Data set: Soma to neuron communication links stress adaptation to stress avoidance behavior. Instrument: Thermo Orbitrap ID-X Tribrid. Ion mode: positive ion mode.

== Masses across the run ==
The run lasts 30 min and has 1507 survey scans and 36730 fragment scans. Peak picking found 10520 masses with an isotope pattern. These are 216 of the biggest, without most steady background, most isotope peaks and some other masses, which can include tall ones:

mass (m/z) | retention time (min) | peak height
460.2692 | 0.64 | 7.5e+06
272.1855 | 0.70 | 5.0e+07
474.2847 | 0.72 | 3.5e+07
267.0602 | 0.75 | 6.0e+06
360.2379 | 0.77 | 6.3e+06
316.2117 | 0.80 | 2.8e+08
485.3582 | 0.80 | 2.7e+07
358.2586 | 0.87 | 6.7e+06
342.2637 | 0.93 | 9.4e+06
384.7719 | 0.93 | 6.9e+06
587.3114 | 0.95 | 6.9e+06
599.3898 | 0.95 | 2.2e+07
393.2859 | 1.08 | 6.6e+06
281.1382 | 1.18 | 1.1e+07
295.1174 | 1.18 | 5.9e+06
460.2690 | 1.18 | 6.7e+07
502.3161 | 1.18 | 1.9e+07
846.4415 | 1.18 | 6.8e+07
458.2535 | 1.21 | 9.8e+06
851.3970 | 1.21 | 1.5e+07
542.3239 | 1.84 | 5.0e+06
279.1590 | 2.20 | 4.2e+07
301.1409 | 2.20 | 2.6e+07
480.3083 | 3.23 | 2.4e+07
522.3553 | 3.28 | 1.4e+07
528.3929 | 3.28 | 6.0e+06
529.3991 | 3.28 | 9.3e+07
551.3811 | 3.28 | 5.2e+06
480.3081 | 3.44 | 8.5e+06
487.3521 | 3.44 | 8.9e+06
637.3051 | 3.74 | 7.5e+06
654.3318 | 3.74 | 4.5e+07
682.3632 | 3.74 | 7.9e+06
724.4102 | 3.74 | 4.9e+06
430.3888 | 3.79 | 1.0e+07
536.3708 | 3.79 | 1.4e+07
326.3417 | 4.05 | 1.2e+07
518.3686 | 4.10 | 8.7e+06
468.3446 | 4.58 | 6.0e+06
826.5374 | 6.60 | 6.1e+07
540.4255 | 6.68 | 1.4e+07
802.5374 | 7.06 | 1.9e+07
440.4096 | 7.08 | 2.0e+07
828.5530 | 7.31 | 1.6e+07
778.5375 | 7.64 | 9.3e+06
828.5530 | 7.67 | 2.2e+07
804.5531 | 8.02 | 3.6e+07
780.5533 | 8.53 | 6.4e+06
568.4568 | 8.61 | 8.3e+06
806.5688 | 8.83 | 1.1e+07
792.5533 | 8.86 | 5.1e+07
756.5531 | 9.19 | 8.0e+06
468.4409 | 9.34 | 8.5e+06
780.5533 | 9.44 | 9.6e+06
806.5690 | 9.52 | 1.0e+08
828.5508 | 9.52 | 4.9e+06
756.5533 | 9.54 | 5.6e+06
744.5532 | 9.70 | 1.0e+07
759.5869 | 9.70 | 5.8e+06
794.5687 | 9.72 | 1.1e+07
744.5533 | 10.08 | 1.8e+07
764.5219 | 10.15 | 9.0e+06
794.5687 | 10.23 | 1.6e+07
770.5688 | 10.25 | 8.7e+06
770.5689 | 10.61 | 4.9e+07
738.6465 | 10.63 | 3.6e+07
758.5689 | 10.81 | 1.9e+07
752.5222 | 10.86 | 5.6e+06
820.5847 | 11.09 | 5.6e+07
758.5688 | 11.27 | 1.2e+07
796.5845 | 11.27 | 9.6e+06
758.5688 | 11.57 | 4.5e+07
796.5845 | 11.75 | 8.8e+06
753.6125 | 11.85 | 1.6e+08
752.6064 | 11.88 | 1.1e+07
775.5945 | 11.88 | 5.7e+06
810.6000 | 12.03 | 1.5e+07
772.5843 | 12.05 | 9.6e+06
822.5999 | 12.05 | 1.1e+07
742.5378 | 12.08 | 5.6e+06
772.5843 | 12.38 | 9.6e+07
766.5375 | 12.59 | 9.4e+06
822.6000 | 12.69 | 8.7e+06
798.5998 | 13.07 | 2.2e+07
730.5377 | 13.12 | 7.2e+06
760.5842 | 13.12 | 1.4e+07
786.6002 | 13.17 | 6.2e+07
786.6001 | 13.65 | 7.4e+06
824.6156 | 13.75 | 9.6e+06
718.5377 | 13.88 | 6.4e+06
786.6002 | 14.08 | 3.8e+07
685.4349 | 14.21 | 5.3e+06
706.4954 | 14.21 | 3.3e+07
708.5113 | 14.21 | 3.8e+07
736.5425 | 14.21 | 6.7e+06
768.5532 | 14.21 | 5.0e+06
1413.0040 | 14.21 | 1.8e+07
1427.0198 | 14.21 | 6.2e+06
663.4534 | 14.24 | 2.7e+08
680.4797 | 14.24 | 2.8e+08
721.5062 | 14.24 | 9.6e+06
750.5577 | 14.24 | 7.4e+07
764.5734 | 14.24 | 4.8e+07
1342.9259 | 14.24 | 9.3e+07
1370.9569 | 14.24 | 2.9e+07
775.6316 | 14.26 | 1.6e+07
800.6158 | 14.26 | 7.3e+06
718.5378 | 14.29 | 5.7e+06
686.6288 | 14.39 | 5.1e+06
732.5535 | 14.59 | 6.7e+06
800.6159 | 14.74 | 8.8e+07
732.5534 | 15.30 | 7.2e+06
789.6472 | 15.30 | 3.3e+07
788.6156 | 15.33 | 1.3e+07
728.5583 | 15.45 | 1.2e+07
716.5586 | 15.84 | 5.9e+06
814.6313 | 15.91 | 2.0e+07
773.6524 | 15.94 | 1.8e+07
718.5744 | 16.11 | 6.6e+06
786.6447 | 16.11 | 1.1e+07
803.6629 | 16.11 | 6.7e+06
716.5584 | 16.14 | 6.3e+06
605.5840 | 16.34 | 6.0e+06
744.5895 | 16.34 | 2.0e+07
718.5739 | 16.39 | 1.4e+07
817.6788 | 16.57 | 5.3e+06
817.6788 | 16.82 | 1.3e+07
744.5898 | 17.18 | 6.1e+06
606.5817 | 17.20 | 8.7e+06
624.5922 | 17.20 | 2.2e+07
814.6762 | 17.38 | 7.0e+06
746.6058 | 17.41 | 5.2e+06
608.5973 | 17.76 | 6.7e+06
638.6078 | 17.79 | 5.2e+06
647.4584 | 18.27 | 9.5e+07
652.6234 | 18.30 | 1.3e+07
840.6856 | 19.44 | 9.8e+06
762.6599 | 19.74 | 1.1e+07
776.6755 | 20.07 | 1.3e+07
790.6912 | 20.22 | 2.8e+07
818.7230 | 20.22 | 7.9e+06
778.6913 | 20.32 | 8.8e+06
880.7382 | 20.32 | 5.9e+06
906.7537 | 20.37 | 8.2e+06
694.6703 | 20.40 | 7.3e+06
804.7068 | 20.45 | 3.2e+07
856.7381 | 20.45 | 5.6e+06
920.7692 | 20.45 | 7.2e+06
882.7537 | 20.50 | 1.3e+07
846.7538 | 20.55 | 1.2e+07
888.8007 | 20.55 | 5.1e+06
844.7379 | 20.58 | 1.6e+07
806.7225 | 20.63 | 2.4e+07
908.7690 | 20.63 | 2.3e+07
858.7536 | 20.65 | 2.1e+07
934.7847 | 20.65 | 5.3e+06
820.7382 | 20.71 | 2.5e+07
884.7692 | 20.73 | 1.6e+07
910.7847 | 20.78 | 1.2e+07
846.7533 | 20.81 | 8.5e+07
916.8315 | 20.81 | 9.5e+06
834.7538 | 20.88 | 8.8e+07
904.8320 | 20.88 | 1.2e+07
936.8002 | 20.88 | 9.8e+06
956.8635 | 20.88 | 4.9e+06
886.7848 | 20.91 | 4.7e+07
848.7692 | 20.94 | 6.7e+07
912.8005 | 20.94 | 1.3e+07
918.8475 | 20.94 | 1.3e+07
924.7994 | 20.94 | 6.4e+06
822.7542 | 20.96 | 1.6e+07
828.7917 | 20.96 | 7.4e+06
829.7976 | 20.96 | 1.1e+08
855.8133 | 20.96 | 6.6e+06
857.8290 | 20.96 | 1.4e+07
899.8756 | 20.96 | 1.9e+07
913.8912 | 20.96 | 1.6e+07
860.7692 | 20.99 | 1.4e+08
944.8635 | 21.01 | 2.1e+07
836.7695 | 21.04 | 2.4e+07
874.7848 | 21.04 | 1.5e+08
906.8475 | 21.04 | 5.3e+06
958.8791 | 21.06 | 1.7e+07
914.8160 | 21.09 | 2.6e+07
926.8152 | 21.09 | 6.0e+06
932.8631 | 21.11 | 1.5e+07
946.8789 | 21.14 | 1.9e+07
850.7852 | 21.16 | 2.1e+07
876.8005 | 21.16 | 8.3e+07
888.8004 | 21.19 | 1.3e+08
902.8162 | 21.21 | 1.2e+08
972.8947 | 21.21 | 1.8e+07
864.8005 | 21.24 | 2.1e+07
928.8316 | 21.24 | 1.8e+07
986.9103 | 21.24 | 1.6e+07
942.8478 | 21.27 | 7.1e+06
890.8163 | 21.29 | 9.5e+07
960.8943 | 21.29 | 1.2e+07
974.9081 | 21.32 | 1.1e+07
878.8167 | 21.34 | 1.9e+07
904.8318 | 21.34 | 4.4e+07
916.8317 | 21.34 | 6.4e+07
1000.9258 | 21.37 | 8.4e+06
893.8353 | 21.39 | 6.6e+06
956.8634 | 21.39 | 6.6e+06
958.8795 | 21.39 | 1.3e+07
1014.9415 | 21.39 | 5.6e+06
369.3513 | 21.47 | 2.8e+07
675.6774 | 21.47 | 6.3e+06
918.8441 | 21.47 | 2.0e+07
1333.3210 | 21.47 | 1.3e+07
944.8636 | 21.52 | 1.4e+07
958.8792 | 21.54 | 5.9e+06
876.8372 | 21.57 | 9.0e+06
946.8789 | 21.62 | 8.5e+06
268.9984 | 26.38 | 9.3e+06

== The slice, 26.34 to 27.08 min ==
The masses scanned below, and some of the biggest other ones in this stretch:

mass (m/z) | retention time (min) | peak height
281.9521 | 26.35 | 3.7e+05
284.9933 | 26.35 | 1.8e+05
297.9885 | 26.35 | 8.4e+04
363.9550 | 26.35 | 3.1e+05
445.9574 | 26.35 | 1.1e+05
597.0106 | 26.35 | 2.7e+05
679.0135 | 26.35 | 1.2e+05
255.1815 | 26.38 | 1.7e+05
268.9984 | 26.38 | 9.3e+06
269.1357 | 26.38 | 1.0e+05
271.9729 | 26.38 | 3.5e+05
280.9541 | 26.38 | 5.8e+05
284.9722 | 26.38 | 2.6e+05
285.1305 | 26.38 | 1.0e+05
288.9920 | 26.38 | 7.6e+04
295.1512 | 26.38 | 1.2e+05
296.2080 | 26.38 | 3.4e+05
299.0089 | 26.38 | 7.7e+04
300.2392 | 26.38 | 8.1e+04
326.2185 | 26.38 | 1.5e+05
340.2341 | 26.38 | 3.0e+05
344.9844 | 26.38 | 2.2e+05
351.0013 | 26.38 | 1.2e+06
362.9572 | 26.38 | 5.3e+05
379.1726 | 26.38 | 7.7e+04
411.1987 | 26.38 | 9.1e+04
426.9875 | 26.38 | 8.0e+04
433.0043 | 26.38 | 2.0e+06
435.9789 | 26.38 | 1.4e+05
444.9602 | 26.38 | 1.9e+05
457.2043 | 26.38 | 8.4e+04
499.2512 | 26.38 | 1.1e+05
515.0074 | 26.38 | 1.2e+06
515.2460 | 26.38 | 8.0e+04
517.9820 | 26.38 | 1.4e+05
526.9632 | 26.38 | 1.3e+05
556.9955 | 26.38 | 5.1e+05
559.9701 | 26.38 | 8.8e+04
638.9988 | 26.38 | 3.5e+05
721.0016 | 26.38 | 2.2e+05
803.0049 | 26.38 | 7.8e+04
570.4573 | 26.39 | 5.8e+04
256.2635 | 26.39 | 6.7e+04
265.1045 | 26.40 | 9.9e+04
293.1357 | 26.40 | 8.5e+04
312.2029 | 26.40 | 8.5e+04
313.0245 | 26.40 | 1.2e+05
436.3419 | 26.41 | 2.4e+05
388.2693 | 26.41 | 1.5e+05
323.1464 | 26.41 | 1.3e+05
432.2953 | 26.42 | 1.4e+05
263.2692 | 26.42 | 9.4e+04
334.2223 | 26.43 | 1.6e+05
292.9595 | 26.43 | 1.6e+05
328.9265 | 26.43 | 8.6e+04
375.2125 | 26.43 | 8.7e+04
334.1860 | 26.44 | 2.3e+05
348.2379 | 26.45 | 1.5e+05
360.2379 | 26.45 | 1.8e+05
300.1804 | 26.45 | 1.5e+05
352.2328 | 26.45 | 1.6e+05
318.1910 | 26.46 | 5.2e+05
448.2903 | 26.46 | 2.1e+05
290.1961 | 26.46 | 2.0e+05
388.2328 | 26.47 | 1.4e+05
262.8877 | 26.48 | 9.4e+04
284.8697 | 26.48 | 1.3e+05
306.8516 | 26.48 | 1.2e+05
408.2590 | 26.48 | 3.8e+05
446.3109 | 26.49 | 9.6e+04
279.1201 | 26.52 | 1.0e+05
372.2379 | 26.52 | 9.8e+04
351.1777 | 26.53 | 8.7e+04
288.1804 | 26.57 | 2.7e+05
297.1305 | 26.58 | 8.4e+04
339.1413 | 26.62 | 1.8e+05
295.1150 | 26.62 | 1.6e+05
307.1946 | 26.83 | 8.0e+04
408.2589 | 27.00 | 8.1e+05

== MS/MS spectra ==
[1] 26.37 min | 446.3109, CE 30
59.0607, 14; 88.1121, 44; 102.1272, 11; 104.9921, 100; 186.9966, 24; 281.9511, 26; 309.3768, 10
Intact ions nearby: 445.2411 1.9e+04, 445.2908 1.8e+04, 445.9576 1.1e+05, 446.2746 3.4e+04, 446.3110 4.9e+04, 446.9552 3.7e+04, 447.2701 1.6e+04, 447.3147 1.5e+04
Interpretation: By mass alone: 102.1272 C6H16N+, 88.1121 C5H14N+, 59.0607 C2H7N2+. No formula scored well. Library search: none. The spectrum may be mixed.

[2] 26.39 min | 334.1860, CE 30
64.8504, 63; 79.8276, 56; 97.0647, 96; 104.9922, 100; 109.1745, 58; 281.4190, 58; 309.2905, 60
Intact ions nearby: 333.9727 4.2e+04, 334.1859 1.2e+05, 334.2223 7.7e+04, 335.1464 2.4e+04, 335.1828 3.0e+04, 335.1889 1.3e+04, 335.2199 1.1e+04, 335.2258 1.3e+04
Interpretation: Composition C15H28NO7+; not identified further. This scan alone may not settle the call. Much of the strong signal is not assigned to this ion. The spectrum may be mixed.

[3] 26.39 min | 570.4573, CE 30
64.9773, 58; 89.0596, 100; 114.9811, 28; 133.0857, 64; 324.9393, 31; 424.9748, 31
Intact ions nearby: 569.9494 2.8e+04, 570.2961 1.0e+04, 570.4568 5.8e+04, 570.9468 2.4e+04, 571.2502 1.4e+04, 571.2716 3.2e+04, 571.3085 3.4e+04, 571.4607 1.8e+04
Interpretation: Ion C29H64NO9+, likely [M+NH4]+ of C29H60O9; structure open. Class: Organooxygen compounds. This scan alone may not settle the call. The spectrum may be mixed.
Candidates for C29H60O9 [M+NH4]+, with the chance of each:
  CCCCCCCCCCCCCOCCOCCOCCOCCOCCOCCOCCOCCO: 29%
  CC(C)CCCCCCCCCCOCCOCCOCCOCCOCCOCCOCCOCCO: 4%
  CCCCCCCCCCCCOCC(C)OCCOCCOCCOCCOCCOCCOCCO: 3%
  something else: 64%

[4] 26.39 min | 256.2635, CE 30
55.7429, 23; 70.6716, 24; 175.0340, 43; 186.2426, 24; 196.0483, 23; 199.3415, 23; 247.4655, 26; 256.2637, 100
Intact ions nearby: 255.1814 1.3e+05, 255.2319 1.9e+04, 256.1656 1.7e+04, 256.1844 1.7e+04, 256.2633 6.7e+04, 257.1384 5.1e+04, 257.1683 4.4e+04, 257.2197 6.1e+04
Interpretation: Best ion formula, uncertain: C16H34NO+. May be an in-source fragment. Much of the strong signal is not assigned to this ion. The spectrum may be mixed.

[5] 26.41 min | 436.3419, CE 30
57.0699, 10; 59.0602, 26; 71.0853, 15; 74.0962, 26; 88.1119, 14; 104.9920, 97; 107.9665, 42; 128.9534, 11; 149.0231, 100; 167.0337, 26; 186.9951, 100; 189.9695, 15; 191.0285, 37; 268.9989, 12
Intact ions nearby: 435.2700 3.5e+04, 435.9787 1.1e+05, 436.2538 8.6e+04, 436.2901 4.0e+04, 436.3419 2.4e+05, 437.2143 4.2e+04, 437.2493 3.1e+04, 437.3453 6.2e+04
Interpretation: Fragment formulas: 167.0337 C8H7O4+, 149.0231 C8H5O3+, 71.0853 C5H11+, 57.0699 C4H9+. Best ion formula, uncertain: C26H46NO4+. Much of the strong signal is not assigned to this ion. The spectrum may be mixed.

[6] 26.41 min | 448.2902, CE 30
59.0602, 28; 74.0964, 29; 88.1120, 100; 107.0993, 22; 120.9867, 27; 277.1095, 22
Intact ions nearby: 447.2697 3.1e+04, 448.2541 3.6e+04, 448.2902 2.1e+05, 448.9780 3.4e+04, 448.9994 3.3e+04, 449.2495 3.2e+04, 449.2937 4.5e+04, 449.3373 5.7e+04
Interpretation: Composition C22H42NO8+; not identified further. This scan alone may not settle the call.

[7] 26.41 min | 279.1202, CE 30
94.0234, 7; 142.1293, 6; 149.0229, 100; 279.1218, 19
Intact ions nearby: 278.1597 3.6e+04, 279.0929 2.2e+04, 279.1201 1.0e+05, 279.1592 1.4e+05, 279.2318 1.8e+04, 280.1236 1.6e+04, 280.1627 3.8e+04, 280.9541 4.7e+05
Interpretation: Best ion formula, uncertain: C13H20NaO5+. Another ion of the same compound would help confirm this. The spectrum may be mixed.

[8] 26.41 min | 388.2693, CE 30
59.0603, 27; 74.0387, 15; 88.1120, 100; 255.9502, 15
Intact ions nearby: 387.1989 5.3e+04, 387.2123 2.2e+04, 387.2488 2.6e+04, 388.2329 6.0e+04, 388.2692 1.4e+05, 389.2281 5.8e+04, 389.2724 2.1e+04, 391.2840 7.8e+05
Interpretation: Best ion formula, uncertain: C20H38NO6+. Another ion of the same compound would help confirm this.

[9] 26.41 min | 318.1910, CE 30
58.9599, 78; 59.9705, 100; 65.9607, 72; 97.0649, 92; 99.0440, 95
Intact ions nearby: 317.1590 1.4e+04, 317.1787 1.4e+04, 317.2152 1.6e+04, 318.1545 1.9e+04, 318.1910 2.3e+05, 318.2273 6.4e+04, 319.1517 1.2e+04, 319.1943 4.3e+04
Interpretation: Best ion formula, uncertain: C15H28NO6+. This scan alone may not settle the call. Much of the strong signal is not assigned to this ion.

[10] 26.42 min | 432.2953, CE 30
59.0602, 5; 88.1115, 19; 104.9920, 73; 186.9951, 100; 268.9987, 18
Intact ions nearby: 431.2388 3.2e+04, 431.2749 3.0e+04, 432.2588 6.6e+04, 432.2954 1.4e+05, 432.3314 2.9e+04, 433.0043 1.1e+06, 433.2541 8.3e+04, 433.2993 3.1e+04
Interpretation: By mass alone: 88.1115 C5H14N+, 59.0602 C2H7N2+. No formula scored well. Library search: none. The spectrum may be mixed.

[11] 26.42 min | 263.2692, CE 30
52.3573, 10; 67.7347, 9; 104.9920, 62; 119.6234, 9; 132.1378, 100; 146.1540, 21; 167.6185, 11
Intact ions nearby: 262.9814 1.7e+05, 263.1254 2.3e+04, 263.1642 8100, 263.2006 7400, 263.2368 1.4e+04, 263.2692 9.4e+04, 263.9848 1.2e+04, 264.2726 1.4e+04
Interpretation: Best ion formula, uncertain: C14H35N2O2+. This scan alone may not settle the call. The spectrum may be mixed.

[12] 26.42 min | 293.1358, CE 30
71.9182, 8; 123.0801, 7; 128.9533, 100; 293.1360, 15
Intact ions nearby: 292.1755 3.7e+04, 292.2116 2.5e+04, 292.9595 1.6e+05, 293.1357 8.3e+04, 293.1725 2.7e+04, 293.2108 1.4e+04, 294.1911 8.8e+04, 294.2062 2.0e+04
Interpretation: Best ion formula, uncertain: C14H22NaO5+. Another ion of the same compound would help confirm this. Much of the strong signal is not assigned to this ion. The spectrum may be mixed.

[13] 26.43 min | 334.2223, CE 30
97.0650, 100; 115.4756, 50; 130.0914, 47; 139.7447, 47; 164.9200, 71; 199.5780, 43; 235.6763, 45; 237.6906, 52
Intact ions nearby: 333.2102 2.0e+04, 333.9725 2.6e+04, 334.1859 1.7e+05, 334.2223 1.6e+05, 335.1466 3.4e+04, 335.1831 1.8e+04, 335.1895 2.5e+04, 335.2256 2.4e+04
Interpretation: Best ion formula, uncertain: C16H32NO6+. Much of the strong signal is not assigned to this ion. The spectrum may be mixed.

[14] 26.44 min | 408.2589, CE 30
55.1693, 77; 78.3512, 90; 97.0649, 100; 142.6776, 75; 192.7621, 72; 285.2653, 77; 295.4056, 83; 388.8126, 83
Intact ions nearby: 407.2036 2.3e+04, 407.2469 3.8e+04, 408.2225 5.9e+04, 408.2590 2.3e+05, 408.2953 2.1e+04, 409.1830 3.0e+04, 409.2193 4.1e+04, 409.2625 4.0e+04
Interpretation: Best ion formula, uncertain: C19H38NO8+. This scan alone may not settle the call. Much of the strong signal is not assigned to this ion.

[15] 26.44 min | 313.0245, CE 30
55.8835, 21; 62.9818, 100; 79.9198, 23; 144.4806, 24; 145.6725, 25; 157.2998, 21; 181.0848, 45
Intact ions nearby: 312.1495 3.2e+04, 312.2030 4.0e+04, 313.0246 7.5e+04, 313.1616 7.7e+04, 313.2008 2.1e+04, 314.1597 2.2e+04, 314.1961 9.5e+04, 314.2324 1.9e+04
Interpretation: Likely inorganic or metal-containing ion. This scan alone may not settle the call. The spectrum may be mixed.

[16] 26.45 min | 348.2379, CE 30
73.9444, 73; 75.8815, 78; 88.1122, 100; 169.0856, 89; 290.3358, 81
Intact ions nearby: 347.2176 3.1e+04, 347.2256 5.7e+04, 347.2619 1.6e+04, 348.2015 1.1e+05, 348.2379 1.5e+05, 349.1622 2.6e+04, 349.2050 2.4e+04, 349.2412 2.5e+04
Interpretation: Composition C17H34NO6+; not identified further. Much of the strong signal is not assigned to this ion.

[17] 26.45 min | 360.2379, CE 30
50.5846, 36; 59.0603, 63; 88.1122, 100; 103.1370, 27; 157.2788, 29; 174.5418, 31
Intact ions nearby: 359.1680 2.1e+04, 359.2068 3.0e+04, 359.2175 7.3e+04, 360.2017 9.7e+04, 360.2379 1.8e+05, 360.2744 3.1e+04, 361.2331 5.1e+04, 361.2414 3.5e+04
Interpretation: Best ion formula, uncertain: C18H34NO6+. Much of the strong signal is not assigned to this ion.

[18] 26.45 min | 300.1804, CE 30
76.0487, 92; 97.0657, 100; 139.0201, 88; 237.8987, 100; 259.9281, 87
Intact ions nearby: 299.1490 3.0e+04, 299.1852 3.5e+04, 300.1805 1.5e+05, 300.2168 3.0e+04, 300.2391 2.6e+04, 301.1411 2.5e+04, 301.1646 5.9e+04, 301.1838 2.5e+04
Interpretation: Best ion formula, uncertain: C15H26NO5+. Another ion of the same compound would help confirm this. Much of the strong signal is not assigned to this ion.

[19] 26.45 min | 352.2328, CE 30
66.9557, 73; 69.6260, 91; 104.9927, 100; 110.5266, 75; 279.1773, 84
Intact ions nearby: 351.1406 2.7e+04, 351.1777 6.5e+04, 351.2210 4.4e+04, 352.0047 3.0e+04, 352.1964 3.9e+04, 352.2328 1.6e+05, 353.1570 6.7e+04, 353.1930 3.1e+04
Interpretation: Best ion formula, uncertain: C16H34NO7+. Another ion of the same compound would help confirm this. Much of the strong signal is not assigned to this ion.

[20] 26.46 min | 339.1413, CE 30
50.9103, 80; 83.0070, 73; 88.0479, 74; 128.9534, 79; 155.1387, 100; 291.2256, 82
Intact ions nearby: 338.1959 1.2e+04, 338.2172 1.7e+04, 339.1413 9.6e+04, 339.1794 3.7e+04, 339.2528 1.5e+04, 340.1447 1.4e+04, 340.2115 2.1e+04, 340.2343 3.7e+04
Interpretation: Composition C15H24NaO7+; not identified further. Another ion of the same compound would help confirm this. Much of the strong signal is not assigned to this ion.

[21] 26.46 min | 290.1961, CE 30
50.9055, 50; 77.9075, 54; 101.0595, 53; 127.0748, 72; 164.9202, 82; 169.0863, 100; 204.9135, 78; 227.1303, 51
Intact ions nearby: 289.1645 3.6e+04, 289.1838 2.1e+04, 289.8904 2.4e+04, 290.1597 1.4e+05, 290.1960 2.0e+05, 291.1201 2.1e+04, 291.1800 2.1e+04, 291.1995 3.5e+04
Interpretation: Best ion formula, uncertain: C14H28NO5+. Another ion of the same compound would help confirm this. Much of the strong signal is not assigned to this ion.

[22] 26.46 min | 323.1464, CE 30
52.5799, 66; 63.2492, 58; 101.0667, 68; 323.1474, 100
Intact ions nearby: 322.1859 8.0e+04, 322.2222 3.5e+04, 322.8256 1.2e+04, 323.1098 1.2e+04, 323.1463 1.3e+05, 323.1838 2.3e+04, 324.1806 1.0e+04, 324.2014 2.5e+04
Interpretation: Best ion formula, uncertain: C15H24NaO6+. Another ion of the same compound would help confirm this. Much of the strong signal is not assigned to this ion.

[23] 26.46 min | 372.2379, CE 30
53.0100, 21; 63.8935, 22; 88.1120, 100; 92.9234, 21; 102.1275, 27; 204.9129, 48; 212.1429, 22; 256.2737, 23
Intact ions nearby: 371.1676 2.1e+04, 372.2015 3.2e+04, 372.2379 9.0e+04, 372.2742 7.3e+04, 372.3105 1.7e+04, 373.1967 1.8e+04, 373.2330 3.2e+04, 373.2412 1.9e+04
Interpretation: Best ion formula, uncertain: C19H34NO6+. Another ion of the same compound would help confirm this. Much of the strong signal is not assigned to this ion. The spectrum may be mixed.

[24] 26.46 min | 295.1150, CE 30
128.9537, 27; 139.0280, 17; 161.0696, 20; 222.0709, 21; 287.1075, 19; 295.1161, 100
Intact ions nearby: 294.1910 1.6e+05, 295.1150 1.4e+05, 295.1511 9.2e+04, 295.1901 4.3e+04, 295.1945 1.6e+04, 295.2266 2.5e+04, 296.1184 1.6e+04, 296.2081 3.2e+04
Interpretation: Best ion formula, uncertain: C13H20NaO6+. Another ion of the same compound would help confirm this. The spectrum may be mixed.

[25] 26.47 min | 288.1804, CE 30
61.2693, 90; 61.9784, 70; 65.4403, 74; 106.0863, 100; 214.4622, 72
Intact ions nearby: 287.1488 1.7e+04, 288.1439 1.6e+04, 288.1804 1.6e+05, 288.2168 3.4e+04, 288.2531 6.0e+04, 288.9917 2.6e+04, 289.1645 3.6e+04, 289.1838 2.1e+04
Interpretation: Composition C14H26NO5+; not identified further. This scan alone may not settle the call. Much of the strong signal is not assigned to this ion.

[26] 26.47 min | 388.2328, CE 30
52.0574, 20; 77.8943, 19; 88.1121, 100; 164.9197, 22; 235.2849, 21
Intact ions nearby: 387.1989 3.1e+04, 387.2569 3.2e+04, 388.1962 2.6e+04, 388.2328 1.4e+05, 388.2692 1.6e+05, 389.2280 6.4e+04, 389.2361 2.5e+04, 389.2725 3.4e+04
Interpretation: Best ion formula, uncertain: C19H34NO7+. Another ion of the same compound would help confirm this. The spectrum may be mixed.

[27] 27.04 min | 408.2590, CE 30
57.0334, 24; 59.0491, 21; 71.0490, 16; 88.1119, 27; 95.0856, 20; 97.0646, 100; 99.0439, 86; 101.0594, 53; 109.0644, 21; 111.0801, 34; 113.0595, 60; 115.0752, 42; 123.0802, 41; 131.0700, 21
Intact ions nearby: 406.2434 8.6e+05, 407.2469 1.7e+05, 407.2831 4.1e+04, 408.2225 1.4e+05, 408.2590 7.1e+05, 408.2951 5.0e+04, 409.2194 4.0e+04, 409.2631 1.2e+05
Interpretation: Fragment formulas: 99.0439 C5H7O2+, 97.0646 C6H9O+. Composition C19H38NO8+; not identified further.

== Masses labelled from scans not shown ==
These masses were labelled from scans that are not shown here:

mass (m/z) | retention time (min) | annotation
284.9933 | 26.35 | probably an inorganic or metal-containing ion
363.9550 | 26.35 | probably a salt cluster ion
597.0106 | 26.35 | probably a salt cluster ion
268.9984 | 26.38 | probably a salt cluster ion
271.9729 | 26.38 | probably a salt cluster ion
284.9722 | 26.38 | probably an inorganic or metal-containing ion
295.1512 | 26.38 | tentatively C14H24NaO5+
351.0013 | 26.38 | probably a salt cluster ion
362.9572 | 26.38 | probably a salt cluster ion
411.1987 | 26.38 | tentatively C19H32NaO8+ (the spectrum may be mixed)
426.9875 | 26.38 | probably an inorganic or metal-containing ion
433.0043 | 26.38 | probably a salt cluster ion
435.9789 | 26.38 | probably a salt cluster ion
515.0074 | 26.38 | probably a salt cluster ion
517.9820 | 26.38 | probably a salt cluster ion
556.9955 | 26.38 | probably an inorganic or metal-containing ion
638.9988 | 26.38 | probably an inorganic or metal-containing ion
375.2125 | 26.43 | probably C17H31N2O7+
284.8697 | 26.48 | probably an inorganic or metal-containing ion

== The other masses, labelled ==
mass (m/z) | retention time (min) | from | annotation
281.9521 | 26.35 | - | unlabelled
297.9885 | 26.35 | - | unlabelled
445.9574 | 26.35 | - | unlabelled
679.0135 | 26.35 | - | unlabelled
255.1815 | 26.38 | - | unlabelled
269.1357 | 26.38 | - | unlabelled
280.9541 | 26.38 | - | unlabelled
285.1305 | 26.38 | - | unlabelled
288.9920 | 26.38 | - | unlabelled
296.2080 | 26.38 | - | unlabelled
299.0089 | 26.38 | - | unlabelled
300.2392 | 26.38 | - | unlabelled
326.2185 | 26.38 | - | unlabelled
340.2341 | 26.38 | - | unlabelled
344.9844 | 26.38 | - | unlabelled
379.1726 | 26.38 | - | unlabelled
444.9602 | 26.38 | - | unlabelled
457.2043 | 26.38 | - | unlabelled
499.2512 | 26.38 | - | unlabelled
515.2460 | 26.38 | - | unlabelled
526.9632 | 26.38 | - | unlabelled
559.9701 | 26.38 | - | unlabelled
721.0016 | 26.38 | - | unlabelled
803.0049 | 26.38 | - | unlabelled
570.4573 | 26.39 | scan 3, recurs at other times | probably C29H60O9 [M+NH4]+ (the spectrum may be mixed) (perhaps background, or a peak's tail)
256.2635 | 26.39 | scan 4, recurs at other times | tentatively C16H34NO+ (the spectrum may be mixed) (perhaps background, or a peak's tail)
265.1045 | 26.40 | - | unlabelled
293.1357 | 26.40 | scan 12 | tentatively C14H22NaO5+ (the spectrum may be mixed)
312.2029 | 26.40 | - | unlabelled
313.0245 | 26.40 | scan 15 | probably an inorganic or metal-containing ion
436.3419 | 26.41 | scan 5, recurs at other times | tentatively C26H46NO4+ (the spectrum may be mixed) (perhaps background, or a peak's tail)
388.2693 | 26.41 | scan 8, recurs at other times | tentatively C20H38NO6+ (perhaps background, or a peak's tail)
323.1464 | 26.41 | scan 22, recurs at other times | tentatively C15H24NaO6+ (the spectrum may be mixed) (perhaps background, or a peak's tail)
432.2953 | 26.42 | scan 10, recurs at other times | unlabelled (perhaps background, or a peak's tail)
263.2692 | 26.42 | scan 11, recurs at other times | tentatively C14H35N2O2+ (the spectrum may be mixed) (perhaps background, or a peak's tail)
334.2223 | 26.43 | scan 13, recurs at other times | tentatively C16H32NO6+ (the spectrum may be mixed) (perhaps background, or a peak's tail)
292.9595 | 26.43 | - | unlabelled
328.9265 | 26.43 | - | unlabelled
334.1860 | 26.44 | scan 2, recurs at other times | probably C15H28NO7+ (the spectrum may be mixed) (perhaps background, or a peak's tail)
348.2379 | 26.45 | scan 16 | probably C17H34NO6+ (the spectrum may be mixed)
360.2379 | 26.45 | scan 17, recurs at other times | tentatively C18H34NO6+ (the spectrum may be mixed) (perhaps background, or a peak's tail)
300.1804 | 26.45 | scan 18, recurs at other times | tentatively C15H26NO5+ (the spectrum may be mixed) (perhaps background, or a peak's tail)
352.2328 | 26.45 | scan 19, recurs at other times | tentatively C16H34NO7+ (the spectrum may be mixed) (perhaps background, or a peak's tail)
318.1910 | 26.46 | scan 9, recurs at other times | tentatively C15H28NO6+ (the spectrum may be mixed) (perhaps background, or a peak's tail)
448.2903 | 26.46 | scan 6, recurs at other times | probably C22H42NO8+ (perhaps background, or a peak's tail)
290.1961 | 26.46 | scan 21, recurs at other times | tentatively C14H28NO5+ (the spectrum may be mixed) (perhaps background, or a peak's tail)
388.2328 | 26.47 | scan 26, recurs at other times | tentatively C19H34NO7+ (the spectrum may be mixed) (perhaps background, or a peak's tail)
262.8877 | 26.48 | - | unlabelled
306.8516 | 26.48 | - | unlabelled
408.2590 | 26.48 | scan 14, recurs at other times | tentatively C19H38NO8+ (the spectrum may be mixed) (perhaps background, or a peak's tail)
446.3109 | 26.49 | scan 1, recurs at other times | unlabelled (perhaps background, or a peak's tail)
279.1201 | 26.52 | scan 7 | tentatively C13H20NaO5+ (the spectrum may be mixed)
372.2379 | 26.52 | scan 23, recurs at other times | tentatively C19H34NO6+ (the spectrum may be mixed) (perhaps background, or a peak's tail)
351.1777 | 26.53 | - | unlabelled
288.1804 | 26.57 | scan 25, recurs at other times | probably C14H26NO5+ (the spectrum may be mixed) (perhaps background, or a peak's tail)
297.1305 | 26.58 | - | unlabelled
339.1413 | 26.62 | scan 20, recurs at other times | probably C15H24NaO7+ (the spectrum may be mixed) (perhaps background, or a peak's tail)
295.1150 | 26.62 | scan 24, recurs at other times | tentatively C13H20NaO6+ (the spectrum may be mixed) (perhaps background, or a peak's tail)
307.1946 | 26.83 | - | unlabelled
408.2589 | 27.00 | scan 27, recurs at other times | C19H38NO8+ (perhaps background, or a peak's tail)